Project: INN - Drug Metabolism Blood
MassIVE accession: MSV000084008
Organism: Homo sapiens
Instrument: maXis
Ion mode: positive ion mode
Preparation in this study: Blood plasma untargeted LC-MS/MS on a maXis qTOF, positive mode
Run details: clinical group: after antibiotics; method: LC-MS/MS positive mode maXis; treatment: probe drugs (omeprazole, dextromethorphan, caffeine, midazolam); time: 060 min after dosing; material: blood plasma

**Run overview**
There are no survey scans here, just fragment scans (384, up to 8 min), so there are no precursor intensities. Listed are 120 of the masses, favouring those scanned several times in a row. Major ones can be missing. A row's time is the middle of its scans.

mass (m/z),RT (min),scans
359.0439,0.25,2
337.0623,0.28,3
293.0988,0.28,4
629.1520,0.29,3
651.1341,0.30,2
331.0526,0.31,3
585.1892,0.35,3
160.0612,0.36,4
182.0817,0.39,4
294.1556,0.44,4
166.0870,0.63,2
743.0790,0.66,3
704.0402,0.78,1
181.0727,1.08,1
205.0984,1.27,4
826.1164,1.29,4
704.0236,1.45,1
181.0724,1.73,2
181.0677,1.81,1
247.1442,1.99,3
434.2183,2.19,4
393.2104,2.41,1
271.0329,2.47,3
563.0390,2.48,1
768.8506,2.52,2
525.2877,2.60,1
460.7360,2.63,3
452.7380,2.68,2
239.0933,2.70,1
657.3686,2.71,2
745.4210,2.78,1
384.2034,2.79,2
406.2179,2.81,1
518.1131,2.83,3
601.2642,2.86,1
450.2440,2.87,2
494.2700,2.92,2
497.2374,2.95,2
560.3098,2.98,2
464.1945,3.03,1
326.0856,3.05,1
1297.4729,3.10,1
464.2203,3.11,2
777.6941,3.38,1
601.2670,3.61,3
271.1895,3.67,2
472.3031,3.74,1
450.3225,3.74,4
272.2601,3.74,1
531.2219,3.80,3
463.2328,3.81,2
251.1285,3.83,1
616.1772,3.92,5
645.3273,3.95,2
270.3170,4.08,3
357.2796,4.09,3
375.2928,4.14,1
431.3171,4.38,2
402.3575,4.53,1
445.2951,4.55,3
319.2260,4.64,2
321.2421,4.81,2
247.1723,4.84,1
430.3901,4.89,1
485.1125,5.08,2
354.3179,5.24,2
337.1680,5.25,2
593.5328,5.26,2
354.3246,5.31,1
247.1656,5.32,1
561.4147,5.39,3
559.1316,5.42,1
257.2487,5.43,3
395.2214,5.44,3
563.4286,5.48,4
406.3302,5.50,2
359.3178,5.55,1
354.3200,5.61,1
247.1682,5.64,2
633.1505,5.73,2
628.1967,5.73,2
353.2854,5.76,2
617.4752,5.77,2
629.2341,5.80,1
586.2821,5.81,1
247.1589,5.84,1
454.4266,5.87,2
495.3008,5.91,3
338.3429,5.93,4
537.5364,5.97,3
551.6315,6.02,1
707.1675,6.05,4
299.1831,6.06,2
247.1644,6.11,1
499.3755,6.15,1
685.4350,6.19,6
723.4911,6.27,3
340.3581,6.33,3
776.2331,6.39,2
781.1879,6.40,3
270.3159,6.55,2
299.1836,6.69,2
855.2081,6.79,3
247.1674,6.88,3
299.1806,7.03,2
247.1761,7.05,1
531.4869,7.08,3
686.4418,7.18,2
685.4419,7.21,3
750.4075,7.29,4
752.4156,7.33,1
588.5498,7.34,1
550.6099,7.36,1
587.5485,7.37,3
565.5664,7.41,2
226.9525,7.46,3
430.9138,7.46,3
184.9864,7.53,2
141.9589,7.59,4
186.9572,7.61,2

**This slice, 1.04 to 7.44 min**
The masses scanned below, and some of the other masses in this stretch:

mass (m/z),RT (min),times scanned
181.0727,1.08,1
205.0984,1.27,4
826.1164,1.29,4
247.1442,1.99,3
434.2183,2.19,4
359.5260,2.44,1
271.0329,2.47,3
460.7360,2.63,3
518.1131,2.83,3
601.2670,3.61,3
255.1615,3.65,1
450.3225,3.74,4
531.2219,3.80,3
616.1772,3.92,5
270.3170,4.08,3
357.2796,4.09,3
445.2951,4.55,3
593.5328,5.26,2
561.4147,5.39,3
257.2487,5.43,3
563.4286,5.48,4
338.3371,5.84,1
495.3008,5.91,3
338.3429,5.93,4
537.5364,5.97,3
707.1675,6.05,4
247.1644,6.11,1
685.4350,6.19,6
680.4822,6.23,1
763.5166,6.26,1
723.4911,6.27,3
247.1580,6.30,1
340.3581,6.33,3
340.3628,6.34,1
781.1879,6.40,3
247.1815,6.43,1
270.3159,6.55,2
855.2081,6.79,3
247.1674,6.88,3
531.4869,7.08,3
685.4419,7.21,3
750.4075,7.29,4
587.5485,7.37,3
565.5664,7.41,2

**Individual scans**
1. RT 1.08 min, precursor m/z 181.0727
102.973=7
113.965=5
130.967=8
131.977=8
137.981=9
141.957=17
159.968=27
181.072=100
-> Likely inorganic or metal-containing ion. (p = 0.80)

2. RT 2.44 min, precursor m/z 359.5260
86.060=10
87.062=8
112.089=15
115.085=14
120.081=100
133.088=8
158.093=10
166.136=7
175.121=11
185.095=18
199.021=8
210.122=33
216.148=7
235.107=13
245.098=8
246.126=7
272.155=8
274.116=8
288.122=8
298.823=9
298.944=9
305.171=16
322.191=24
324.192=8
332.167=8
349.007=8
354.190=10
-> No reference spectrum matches. Formula: undetermined. Small ions: 115.085 C5H11N2O+, 86.060 C4H8NO+.

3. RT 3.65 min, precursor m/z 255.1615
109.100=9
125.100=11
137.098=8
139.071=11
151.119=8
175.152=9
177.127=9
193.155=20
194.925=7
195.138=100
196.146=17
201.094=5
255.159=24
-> Ion C14H23O4+, likely [M+H]+ of C14H22O4; structure open. This scan alone may not settle the call. (p = 0.72)

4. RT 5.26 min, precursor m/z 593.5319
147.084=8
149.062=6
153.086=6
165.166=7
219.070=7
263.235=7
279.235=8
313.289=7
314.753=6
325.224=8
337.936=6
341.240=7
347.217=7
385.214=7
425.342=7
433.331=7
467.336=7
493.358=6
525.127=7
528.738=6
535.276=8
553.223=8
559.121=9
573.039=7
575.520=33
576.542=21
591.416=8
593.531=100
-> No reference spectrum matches. Formula: undetermined. Mass differences fit H2O to 575.520. Small ions: 165.166 C12H21+.

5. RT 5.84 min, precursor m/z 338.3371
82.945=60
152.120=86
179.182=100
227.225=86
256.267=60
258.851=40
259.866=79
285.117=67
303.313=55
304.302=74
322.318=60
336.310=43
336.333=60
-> Ion formula probably C22H42NO+. The selected precursor is its M+2 isotope peak.

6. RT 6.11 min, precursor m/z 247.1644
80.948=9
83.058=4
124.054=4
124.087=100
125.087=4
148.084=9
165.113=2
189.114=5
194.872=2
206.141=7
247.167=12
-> Ion formula probably C12H19N6+. This scan alone may not settle the call. (p = 0.90)

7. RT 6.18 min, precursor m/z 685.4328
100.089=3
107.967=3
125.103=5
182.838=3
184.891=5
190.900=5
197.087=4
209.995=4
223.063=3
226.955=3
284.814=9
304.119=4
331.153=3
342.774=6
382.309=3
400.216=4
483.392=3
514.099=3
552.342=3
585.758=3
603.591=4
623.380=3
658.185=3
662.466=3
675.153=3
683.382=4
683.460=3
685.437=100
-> Ion formula C42H63NaO4P+; adduct and structure open. This ion alone may not settle the call.

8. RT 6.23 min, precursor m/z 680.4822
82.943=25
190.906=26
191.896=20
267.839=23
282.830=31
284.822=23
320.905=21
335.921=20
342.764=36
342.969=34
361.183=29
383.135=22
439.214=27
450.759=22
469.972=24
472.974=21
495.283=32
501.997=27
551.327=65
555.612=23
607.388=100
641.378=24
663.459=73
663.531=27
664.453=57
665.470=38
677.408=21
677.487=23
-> Ion formula probably C42H67NO4P+. Much of the strong signal is not assigned to this ion.

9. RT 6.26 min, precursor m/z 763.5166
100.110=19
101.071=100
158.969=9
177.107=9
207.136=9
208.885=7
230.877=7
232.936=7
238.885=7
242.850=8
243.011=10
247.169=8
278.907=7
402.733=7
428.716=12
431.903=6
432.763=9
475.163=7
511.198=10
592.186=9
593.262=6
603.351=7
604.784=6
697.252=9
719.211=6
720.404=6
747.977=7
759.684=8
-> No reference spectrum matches. Formula: undetermined. Small ions: 101.071 C4H9N2O+, 100.110 C6H14N+.

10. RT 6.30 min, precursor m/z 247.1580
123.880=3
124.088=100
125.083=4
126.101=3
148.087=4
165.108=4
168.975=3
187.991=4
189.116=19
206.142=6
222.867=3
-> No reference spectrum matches. Tentative formulas, best first: C13H19N4O+ 0.09.

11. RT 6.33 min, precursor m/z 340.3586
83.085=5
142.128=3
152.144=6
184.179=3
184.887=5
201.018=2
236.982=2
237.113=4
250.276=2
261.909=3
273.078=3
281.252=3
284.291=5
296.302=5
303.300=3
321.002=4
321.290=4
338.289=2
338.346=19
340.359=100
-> Ion formula probably C22H46NO+. This scan alone may not settle the call.

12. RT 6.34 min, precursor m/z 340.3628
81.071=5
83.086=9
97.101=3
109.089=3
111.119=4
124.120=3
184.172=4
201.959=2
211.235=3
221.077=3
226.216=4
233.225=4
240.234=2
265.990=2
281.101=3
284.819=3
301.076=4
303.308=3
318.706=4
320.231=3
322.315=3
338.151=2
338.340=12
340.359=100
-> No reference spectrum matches. Formula: undetermined. Small ions: 97.101 C7H13+, 83.086 C6H11+, 81.071 C6H9+.

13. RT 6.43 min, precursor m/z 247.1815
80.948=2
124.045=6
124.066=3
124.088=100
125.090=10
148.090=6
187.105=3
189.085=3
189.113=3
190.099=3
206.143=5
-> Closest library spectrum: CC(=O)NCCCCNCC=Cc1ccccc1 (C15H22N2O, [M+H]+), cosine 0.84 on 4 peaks; too weak to name it. Tentative formulas, best first: C15H23N2O+ 0.35.

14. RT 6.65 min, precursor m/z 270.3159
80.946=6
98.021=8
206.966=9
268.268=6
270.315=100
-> Ion formula probably C18H40N+.

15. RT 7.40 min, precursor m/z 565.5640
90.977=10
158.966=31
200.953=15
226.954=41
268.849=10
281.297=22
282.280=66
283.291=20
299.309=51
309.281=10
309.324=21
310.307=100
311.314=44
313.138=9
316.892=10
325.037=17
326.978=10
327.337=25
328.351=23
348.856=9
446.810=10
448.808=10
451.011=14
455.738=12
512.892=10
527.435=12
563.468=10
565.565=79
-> Ion formula C36H73N2O2+; adduct and structure open. This scan alone may not settle the call.

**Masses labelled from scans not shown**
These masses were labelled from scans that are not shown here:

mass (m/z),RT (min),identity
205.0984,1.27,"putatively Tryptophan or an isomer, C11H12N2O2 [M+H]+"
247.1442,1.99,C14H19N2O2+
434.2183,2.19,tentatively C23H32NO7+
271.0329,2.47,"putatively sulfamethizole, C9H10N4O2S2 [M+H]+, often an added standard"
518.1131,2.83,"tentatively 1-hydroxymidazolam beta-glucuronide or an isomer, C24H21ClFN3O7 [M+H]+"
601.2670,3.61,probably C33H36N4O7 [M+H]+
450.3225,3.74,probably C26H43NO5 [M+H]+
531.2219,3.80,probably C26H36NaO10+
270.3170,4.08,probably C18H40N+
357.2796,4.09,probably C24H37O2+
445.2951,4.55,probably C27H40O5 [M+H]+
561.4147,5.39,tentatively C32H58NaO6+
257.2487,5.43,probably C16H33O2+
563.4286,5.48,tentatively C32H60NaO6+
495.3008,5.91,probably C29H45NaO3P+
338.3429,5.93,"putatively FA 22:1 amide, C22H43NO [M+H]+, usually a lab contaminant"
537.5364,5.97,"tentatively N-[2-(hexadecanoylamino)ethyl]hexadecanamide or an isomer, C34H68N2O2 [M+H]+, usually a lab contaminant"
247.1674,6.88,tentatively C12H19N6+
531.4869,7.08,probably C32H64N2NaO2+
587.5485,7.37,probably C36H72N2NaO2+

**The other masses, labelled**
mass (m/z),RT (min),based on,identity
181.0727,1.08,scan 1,probably an inorganic or metal-containing ion
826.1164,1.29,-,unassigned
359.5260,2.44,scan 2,unassigned
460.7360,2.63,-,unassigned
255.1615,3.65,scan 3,probably C14H22O4 [M+H]+
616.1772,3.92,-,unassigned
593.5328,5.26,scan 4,unassigned
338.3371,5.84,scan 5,perhaps an isotope peak of C22H42NO+
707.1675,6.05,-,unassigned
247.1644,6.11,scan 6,tentatively C12H19N6+
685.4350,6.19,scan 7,probably C42H63NaO4P+
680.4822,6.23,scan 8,tentatively C42H67NO4P+ (the spectrum may be mixed)
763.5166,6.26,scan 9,unassigned
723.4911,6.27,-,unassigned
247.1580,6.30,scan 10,unassigned
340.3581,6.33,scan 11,tentatively C22H46NO+
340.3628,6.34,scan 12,unassigned
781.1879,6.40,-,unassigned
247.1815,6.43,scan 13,unassigned
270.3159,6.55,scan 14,tentatively C18H40N+
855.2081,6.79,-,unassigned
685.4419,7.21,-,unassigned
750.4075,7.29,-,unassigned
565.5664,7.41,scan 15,probably C36H73N2O2+